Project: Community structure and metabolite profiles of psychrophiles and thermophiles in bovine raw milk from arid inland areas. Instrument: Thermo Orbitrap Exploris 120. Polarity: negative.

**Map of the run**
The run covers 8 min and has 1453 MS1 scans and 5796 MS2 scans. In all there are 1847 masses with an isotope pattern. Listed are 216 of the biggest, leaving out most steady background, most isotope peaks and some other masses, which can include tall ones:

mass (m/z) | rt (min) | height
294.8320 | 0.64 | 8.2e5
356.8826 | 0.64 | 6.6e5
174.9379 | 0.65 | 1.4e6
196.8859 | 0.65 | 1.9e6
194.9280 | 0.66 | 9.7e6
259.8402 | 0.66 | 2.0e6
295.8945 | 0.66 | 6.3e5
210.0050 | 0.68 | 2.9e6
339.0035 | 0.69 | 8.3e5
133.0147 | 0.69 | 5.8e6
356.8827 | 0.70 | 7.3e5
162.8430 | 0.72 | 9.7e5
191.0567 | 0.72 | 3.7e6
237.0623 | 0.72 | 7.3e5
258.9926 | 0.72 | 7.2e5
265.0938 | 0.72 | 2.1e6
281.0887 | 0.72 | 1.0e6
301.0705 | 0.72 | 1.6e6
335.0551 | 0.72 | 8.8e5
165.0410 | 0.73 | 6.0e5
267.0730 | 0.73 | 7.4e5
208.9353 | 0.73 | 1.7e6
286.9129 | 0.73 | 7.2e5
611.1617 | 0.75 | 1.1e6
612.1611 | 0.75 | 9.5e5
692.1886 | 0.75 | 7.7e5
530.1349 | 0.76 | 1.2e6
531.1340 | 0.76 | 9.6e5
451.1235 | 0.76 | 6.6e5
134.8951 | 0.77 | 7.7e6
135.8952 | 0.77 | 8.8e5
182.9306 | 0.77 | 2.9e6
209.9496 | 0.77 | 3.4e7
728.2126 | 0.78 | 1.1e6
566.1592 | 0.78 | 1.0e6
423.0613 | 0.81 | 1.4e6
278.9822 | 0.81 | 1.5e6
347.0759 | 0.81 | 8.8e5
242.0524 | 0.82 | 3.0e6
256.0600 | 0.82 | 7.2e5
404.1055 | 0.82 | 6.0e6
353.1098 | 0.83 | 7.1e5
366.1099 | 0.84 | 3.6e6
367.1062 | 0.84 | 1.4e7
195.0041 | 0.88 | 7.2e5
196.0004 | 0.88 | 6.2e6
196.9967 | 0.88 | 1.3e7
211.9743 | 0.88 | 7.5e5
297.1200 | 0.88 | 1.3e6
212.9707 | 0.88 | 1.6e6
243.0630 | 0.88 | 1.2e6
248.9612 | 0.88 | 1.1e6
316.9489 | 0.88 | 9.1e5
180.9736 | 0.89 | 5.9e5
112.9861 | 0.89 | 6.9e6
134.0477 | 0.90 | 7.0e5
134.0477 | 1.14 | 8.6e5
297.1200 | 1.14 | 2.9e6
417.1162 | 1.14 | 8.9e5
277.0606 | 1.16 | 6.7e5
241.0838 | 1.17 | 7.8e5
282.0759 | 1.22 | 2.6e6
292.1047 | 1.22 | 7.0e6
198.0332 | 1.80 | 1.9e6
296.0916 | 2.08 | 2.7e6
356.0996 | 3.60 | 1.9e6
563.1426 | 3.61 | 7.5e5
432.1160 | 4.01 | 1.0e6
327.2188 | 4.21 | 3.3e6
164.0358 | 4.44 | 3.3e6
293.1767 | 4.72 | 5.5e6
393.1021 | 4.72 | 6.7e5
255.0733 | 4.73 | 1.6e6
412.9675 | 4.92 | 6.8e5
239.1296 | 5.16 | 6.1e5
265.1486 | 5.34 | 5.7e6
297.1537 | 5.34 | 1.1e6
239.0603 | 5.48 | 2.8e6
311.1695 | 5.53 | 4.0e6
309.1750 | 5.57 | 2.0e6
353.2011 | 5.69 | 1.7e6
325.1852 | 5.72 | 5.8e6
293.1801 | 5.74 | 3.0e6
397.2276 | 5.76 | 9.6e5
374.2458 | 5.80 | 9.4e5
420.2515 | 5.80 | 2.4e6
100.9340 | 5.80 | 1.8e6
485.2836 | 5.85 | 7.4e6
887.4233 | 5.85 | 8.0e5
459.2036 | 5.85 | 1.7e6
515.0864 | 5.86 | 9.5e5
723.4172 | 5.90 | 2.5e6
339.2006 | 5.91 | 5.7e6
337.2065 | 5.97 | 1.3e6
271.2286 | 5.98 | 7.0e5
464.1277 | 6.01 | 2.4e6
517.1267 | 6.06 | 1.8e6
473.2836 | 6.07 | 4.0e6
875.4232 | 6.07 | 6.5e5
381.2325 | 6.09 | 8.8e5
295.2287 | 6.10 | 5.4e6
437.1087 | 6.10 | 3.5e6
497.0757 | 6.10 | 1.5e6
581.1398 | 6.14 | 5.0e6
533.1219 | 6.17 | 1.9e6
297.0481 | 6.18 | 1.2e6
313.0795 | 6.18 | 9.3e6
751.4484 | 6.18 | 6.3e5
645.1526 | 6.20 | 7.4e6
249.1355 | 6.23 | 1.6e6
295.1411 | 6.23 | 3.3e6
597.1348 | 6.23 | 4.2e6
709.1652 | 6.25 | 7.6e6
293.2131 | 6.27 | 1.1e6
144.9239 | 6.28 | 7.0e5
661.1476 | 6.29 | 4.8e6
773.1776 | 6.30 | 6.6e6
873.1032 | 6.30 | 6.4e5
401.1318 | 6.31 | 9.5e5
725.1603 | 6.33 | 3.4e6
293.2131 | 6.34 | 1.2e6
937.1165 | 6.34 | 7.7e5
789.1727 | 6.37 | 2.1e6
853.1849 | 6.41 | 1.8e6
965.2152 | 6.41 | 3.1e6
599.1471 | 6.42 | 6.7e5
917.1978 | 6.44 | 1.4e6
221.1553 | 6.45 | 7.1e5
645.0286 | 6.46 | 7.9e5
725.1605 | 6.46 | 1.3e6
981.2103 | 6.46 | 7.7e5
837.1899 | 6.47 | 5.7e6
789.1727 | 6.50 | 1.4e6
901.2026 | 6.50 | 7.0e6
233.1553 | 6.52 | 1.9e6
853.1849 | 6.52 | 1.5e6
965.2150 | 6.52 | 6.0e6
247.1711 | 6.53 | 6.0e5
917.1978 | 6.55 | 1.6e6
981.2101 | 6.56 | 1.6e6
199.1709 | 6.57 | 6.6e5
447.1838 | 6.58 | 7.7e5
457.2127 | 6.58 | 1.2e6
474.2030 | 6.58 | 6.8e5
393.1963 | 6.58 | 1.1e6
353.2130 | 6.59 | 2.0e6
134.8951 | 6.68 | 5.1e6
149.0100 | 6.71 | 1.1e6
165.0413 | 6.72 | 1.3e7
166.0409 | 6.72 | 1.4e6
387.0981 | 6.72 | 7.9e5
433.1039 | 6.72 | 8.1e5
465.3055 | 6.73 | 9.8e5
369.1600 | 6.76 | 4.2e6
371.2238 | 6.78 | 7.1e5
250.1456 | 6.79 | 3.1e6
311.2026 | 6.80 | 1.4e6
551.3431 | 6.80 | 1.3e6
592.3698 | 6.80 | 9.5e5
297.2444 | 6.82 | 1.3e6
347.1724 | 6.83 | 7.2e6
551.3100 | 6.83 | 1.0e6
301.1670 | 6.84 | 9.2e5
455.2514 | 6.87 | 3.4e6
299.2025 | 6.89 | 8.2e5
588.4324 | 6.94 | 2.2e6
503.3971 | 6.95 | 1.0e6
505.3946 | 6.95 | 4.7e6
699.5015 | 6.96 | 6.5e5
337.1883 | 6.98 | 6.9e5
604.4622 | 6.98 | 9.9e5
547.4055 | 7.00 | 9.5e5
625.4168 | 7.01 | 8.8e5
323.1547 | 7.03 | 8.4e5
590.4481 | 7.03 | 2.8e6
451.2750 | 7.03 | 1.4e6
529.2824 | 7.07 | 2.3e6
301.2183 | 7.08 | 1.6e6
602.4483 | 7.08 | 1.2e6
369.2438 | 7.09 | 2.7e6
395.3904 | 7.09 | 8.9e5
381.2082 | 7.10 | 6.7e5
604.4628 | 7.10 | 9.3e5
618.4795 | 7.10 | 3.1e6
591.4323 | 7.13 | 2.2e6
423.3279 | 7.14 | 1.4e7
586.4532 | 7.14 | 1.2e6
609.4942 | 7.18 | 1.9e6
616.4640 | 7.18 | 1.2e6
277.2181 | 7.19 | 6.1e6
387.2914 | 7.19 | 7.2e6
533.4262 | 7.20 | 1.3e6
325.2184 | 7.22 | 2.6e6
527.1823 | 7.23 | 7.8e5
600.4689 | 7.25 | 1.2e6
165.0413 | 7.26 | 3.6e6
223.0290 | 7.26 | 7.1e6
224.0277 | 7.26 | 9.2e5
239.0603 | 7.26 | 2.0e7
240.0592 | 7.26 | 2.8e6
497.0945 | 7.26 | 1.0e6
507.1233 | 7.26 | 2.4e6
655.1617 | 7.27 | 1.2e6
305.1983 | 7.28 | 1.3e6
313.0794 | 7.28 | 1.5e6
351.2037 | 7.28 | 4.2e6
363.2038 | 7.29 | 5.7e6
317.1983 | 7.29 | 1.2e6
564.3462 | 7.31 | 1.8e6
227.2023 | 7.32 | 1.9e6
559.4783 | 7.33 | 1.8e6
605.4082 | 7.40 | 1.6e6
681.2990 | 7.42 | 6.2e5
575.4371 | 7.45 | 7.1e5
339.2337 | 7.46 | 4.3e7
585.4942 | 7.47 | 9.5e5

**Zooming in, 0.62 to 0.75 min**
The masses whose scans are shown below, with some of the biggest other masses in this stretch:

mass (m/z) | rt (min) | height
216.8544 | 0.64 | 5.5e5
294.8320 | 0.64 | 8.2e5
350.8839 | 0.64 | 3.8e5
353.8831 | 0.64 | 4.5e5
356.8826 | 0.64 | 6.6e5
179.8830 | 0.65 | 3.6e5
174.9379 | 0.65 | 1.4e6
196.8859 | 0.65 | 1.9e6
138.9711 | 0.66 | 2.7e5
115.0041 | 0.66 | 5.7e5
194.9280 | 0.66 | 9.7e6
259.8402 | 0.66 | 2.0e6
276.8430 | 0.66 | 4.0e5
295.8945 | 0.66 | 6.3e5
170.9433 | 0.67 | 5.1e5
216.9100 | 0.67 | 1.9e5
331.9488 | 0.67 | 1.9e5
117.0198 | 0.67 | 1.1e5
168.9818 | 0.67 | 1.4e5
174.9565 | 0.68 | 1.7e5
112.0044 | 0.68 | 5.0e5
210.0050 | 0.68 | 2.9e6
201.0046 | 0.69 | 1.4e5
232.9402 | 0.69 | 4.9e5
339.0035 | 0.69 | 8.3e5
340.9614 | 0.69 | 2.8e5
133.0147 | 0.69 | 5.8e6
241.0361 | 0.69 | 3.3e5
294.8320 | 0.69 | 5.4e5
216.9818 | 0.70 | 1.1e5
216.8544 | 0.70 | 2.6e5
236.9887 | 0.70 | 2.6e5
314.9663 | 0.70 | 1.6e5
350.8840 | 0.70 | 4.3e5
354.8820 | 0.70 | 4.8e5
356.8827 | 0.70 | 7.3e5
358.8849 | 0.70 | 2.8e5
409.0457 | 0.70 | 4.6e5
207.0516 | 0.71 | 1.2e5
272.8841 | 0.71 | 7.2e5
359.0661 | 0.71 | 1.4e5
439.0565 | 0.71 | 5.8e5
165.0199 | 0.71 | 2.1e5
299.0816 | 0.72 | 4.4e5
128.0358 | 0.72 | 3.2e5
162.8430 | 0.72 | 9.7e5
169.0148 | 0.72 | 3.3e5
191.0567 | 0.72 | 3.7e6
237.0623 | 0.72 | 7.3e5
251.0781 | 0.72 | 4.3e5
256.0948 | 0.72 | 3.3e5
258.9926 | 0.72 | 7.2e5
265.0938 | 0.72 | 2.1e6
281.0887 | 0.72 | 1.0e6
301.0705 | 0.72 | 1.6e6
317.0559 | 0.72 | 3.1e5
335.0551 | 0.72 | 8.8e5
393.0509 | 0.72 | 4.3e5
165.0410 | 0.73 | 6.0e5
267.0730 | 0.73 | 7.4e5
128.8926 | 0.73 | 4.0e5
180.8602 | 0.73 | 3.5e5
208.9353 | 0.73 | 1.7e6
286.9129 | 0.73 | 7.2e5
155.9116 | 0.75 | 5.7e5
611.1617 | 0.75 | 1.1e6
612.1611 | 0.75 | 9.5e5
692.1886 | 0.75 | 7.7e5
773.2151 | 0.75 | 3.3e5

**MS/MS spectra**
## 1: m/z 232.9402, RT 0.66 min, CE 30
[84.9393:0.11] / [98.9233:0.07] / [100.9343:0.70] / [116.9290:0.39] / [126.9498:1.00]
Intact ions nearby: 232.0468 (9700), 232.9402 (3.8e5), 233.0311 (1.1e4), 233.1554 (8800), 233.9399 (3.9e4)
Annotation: Reads as inorganic or metal-containing ion. (p = 0.80)

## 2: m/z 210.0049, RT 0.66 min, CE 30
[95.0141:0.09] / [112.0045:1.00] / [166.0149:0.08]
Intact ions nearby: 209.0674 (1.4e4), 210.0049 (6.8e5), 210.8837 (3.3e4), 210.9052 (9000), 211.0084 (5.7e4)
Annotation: Likely formula C8H5NO6 ([M-H]-, ion C8H4NO6-). (p = 0.99).
Structure candidates for C8H5NO6 [M-H]-, most likely first: O=C1C=CC(=O)ON2OC=CC(O1)C2=O 0.06; 1,7,12-trioxa-5-azaspiro[5.6]dodeca-2,9-diene-4,8,11-trione, O=C1C=COC2(N1)OC(=O)C=CC(=O)O2 0.04; 2,7-dioxa-1-azabicyclo[6.2.1]undec-4-ene-3,6,9,11-tetrone, O=C1C=CC(=O)ON2CC(=O)C(O1)C2=O 0.04; other 0.86
Peak assignments: 166.0149 C7H4NO4-; 112.0045 C4H2NO3-; 95.0141 C5H3O2-

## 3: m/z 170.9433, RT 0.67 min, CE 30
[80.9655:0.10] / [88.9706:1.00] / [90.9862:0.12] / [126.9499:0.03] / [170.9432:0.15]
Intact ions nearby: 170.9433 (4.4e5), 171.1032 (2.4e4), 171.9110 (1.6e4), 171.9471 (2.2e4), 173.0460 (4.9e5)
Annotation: Likely formula C2H4O5S2 ([M-H]-, ion C2H3O5S2-). (p = 0.99).
Structure candidates for C2H4O5S2 [M-H]-, most likely first: 2-sulfosulfanylacetic acid, O=C(O)CSS(=O)(=O)O 0.14; O=C(S)C(O)S(=O)(=O)O (in silico) 0.13; 2-sulfanyl-2-sulfoacetic acid, O=C(O)C(S)S(=O)(=O)O 0.07; other 0.66
Peak assignments: 170.9432 C2H3O5S2- precursor; 90.9862 C2H3O2S-; 88.9706 C2HO2S-; 80.9655 HO3S-

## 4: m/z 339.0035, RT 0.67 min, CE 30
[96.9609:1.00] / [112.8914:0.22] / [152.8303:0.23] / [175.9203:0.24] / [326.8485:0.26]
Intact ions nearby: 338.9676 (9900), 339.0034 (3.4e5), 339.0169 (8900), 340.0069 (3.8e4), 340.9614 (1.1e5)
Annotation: Ranked ion formulas (unconfirmed): C10H11O11S-, score 0.12.

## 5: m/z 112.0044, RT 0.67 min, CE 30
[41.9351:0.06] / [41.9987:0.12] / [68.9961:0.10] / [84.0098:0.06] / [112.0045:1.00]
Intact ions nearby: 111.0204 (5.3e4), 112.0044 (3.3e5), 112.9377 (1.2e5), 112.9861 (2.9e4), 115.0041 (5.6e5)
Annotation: Comes out with scan 2, which has this ion among its fragments, so it may be a piece formed before the scan. Without that clue: Ion formula C4H2NO3-; adduct and structure open. (p = 0.99).
Peak assignments: 112.0045 C4H2NO3- precursor; 84.0098 C3H2NO2-; 41.9987 CNO-

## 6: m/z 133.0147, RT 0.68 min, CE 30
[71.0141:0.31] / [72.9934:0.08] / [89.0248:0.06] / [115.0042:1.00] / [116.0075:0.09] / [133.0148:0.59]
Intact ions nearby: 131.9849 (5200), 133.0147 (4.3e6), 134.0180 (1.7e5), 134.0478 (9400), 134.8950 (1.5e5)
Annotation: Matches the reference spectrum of Malic acid. Formula C4H6O5, ion [M-H]-, structure O=C(O)CC(O)C(=O)O.
Peak assignments: 133.0148 C4H5O5- precursor; 115.0042 C4H3O4-; 89.0248 C3H5O3-; 72.9934 C2HO3-; 71.0141 C3H3O2-

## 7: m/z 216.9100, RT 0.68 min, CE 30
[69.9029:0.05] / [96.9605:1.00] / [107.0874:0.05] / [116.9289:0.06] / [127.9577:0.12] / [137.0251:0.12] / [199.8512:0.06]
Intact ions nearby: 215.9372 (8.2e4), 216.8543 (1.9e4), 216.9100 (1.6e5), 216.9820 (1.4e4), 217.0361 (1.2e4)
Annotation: Reads as inorganic or metal-containing ion. (p = 0.80)

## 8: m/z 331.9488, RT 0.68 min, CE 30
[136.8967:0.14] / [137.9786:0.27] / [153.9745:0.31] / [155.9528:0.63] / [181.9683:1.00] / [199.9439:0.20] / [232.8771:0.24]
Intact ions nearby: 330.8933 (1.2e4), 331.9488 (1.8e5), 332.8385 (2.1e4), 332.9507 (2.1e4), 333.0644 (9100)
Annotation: Reads as inorganic or metal-containing ion. (p = 0.80)

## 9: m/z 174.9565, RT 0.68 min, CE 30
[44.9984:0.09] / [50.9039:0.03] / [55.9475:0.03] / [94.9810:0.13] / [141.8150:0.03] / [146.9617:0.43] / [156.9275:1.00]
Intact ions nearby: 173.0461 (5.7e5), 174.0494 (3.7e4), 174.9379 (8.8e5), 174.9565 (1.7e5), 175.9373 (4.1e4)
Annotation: Reads as inorganic or metal-containing ion. (p = 0.80) The spectrum may be mixed.

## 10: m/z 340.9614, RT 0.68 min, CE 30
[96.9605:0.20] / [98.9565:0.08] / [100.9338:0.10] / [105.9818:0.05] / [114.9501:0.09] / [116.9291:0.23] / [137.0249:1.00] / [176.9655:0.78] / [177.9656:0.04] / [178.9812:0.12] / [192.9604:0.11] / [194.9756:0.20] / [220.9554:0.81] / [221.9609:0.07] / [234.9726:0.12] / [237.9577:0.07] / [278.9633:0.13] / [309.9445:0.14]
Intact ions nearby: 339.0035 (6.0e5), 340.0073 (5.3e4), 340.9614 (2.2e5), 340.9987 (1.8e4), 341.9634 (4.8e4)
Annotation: Reads as inorganic or metal-containing ion. (p = 0.65)

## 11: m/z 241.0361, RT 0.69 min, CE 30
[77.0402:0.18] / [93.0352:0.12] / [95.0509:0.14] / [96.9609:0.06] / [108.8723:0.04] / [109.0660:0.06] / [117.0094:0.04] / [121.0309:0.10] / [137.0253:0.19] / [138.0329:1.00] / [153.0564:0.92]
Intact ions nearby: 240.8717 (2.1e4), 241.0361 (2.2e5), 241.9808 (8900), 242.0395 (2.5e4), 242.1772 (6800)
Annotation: Likely formula C10H10O7 ([M-H]-, ion C10H9O7-). (p = 0.97).
Peak assignments: 153.0564 C8H9O3-; 138.0329 C7H6O3-•; 137.0253 C7H5O3-; 121.0309 C7H5O2-; 109.0660 C7H9O-; 95.0509 C6H7O-; 93.0352 C6H5O-; 77.0402 C6H5-

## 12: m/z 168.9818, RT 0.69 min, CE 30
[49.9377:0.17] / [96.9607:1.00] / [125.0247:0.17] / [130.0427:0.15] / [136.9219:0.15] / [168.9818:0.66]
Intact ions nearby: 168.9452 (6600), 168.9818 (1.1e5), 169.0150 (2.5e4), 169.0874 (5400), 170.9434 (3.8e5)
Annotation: Likely formula C3H6O6S ([M-H]-, ion C3H5O6S-). (p = 0.88). Class: Organic sulfuric acids and derivatives.
Structure candidates for C3H6O6S [M-H]-, most likely first: Glycerone sulfate, O=C(CO)COS(=O)(=O)O 0.26; 3-sulfooxypropanoic acid, O=C(O)CCOS(=O)(=O)O 0.04; other 0.70
Peak assignments: 168.9818 C3H5O6S- precursor; 96.9607 HO4S-

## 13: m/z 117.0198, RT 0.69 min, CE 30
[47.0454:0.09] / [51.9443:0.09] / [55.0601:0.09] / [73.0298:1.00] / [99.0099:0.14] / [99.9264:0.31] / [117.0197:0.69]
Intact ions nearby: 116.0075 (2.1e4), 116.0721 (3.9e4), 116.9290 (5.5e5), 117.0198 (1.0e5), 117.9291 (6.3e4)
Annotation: [M-H]- of C4H6O4, probably Succinic acid, O=C(O)CCC(=O)O. (p = 0.74) The spectrum may be mixed.
Structure candidates for C4H6O4 [M-H]-, most likely first: Succinic acid, O=C(O)CCC(=O)O 0.74; other 0.26
Peak assignments: 117.0197 C4H5O4- precursor; 99.0099 C4H3O3-; 73.0298 C3H5O2-

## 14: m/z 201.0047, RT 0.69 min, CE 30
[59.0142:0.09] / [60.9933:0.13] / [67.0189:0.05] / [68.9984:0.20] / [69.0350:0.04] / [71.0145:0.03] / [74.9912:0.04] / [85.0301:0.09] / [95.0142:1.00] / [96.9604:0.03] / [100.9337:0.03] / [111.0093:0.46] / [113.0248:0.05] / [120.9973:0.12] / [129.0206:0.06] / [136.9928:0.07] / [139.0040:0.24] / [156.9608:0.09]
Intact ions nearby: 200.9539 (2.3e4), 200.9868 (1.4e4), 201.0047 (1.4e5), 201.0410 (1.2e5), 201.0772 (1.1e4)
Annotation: Likely formula C7H6O7 ([M-H]-, ion C7H5O7-). (p = 0.93).
Structure candidates for C7H6O7 [M-H]-, most likely first: carboxy 2-[(2S)-4-hydroxy-5-oxo-2H-furan-2-yl]acetate, O=C(O)OC(=O)CC1C=C(O)C(=O)O1 0.10; O=C(O)C1=CC(O)=C(O)C(C(=O)O)O1 (in silico) 0.05; other 0.85
Peak assignments: 129.0206 C5H5O4-; 113.0248 C5H5O3-; 111.0093 C5H3O3-; 95.0142 C5H3O2-; 85.0301 C4H5O2-; 69.0350 C4H5O-; 68.9984 C3HO2-; 67.0189 C4H3O-; 60.9933 CHO3-

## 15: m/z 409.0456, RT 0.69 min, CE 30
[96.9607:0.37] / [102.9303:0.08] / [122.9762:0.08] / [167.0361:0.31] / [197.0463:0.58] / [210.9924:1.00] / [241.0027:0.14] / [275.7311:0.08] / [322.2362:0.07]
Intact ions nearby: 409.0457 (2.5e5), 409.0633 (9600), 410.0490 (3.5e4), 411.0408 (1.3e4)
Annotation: Ion formula C14H17O12S-; adduct and structure open. (p = 0.99).
Peak assignments: 241.0027 C6H9O8S-; 210.9924 C5H7O7S-; 197.0463 C9H9O5-; 167.0361 C8H7O4-; 122.9762 C2H3O4S-; 96.9607 HO4S-

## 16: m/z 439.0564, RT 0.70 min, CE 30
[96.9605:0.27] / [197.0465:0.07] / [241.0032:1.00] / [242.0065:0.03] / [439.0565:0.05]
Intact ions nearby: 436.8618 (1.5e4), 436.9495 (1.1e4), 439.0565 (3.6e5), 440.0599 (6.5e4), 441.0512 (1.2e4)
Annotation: Likely formula C15H20O13S ([M-H]-, ion C15H19O13S-). (p = 0.90).
Structure candidates for C15H20O13S [M-H]-, most likely first: COC(=O)c1cc(O)c(OC2OC(CO)C(O)C(O)C2OS(=O)(=O)O)c(OC)c1 (in silico) 0.10; other 0.90
Peak assignments: 439.0565 C15H19O13S- precursor; 241.0032 C6H9O8S-; 197.0465 C9H9O5-; 96.9605 HO4S-

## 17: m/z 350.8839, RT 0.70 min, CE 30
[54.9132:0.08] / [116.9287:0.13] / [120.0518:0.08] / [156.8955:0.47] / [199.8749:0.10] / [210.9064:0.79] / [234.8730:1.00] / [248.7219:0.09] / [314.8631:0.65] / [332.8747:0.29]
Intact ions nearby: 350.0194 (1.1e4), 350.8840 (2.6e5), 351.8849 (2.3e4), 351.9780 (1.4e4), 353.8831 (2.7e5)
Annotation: Reads as inorganic or metal-containing ion. (p = 0.65)

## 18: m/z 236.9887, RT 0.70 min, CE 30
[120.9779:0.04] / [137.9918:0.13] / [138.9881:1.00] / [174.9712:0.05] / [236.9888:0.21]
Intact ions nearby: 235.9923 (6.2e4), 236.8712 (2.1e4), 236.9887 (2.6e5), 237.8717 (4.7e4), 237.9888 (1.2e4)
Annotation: Reads as inorganic or metal-containing ion. (p = 0.80)

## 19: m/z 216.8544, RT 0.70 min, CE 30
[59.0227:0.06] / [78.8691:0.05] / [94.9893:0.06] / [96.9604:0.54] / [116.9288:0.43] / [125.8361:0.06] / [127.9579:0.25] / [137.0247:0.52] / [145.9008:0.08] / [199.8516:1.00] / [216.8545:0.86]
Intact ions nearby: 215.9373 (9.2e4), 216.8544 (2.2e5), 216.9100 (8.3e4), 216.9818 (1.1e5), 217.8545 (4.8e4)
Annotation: Reads as inorganic or metal-containing ion. (p = 0.80)

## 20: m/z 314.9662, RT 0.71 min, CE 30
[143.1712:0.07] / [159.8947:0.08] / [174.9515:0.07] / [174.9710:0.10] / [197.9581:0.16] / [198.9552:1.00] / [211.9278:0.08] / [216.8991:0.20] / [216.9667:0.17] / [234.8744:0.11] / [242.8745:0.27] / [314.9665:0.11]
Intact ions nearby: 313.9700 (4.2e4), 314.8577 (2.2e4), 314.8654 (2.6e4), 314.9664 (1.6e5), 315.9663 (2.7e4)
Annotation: Reads as inorganic or metal-containing ion. (p = 0.65)

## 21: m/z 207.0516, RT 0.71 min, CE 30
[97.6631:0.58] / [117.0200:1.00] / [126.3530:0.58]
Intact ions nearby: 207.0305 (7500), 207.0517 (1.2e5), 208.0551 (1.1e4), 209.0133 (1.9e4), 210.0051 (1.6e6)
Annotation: Ion formula C7H11O7-; adduct and structure open. A better scan would help confirm this. Some main peaks are unassigned, so the spectrum may be mixed.

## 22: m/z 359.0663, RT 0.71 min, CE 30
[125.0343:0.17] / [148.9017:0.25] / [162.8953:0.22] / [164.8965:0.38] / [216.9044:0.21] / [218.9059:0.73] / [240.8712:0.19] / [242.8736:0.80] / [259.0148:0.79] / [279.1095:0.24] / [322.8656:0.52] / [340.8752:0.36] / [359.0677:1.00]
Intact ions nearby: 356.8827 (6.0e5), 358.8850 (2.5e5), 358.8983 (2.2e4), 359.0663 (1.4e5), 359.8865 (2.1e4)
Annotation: Reads as inorganic or metal-containing ion. (p = 0.65) The spectrum may be mixed.

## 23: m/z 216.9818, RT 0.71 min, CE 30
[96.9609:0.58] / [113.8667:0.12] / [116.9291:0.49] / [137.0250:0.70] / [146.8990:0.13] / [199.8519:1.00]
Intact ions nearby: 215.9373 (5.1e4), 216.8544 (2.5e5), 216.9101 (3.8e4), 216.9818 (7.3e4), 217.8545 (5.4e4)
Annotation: Likely formula C7H6O6S ([M-H]-, ion C7H5O6S-). The spectrum may be mixed.

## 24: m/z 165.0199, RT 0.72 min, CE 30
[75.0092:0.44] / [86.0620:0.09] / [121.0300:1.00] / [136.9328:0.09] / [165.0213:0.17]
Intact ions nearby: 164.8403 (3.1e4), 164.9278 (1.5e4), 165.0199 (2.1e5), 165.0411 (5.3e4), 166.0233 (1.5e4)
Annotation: Likely formula C8H6O4 ([M-H]-, ion C8H5O4-). (p = 0.98).
Structure candidates for C8H6O4 [M-H]-, most likely first: Terephthalic acid, O=C(O)c1ccc(C(=O)O)cc1 0.36; other 0.64
Peak assignments: 165.0213 C8H5O4- precursor; 121.0300 C7H5O2-

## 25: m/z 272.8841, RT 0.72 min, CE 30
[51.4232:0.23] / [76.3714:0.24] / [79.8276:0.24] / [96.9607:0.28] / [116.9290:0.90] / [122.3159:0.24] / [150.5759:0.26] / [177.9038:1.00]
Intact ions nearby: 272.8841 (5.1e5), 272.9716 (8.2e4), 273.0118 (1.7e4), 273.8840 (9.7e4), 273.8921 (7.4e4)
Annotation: Reads as inorganic or metal-containing ion. A better scan would help confirm this. (p = 0.78)

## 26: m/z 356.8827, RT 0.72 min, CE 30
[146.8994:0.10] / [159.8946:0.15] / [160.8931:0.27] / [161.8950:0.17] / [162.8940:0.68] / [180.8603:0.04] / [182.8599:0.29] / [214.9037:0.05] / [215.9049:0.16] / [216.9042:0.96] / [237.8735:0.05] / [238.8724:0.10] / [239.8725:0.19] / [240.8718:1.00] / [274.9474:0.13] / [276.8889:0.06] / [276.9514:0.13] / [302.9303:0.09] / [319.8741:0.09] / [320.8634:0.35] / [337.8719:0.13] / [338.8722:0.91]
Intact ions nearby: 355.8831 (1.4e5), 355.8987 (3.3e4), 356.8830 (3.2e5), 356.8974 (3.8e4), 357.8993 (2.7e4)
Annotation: Reads as inorganic or metal-containing ion. (p = 0.80)

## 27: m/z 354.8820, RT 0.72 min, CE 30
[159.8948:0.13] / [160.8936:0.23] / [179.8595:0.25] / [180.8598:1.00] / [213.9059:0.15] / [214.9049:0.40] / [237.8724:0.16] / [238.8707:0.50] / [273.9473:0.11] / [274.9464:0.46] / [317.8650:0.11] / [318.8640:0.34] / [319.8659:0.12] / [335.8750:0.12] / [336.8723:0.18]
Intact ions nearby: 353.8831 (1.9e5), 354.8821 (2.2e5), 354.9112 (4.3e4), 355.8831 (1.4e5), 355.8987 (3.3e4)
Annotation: Reads as inorganic or metal-containing ion. (p = 0.65)

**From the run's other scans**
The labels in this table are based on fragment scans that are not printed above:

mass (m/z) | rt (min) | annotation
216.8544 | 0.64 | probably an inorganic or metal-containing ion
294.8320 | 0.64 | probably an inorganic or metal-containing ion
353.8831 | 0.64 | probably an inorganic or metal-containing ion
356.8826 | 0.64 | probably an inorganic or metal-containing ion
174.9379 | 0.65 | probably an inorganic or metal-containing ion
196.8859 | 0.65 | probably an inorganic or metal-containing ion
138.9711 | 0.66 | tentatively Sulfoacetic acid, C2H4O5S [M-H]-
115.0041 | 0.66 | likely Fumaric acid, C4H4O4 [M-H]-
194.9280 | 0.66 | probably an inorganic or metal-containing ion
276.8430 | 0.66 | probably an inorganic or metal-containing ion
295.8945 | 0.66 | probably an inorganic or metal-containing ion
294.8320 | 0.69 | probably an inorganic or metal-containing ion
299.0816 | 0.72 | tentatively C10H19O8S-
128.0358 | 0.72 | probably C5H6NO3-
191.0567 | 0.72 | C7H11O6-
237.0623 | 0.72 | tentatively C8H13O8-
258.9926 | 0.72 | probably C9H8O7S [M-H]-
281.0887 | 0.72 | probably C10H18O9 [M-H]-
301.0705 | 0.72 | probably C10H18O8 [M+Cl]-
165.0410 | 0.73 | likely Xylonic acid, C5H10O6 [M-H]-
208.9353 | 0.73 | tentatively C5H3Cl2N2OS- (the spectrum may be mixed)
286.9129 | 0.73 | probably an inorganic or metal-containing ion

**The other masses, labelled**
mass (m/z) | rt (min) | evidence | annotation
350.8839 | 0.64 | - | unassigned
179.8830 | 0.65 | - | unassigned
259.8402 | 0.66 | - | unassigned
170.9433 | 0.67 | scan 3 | probably C2H4O5S2 [M-H]-
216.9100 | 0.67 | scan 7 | probably an inorganic or metal-containing ion
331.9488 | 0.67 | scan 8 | probably an inorganic or metal-containing ion
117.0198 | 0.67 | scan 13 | likely Succinic acid, C4H6O4 [M-H]- (the spectrum may be mixed)
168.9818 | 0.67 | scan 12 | probably C3H6O6S [M-H]-
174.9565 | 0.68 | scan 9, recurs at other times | probably an inorganic or metal-containing ion (perhaps background, or a peak's tail)
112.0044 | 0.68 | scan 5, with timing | C4H2NO3-, probably an in-source fragment of the molecule that gives 210.0050 (C8H5NO6)
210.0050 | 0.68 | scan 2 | probably C8H5NO6 [M-H]-
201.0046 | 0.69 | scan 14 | probably C7H6O7 [M-H]-
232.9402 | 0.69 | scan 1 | probably an inorganic or metal-containing ion
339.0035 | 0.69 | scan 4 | unassigned
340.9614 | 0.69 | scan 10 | probably an inorganic or metal-containing ion
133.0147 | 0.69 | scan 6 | putatively Malic acid, C4H6O5 [M-H]-
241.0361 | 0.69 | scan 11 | probably C10H10O7 [M-H]-
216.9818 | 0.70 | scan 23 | probably C7H6O6S [M-H]- (the spectrum may be mixed)
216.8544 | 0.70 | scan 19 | probably an inorganic or metal-containing ion
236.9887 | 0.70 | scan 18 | probably an inorganic or metal-containing ion
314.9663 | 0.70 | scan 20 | probably an inorganic or metal-containing ion
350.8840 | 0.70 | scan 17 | probably an inorganic or metal-containing ion
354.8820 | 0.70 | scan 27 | probably an inorganic or metal-containing ion
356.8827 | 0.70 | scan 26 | probably an inorganic or metal-containing ion
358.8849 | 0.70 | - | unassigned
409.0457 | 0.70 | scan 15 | C14H17O12S-
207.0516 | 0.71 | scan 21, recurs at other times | probably C7H11O7- (the spectrum may be mixed) (perhaps background, or a peak's tail)
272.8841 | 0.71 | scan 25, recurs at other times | probably an inorganic or metal-containing ion (perhaps background, or a peak's tail)
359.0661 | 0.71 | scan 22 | probably an inorganic or metal-containing ion
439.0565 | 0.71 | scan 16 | probably C15H20O13S [M-H]-
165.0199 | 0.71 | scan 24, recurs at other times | probably C8H6O4 [M-H]- (perhaps background, or a peak's tail)
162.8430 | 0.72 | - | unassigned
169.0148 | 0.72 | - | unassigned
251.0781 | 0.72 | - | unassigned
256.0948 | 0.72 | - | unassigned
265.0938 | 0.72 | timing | probably [M-H]- of the molecule that gives 301.0705 (C10H18O8)
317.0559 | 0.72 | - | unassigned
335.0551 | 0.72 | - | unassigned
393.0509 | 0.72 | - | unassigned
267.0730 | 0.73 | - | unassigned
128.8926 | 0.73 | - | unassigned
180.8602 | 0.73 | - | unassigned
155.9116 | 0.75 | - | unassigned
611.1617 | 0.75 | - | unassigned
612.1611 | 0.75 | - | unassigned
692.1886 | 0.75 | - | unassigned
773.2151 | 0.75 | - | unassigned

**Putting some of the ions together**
- At 0.68 min, 2 masses probably come from one molecule, C8H5NO6: 210.0050 [M-H]- and 112.0044 fragment.
- At 0.72 min, 2 masses probably come from one molecule, C10H18O8: 301.0705 [M+Cl]- and 265.0938 [M-H]-.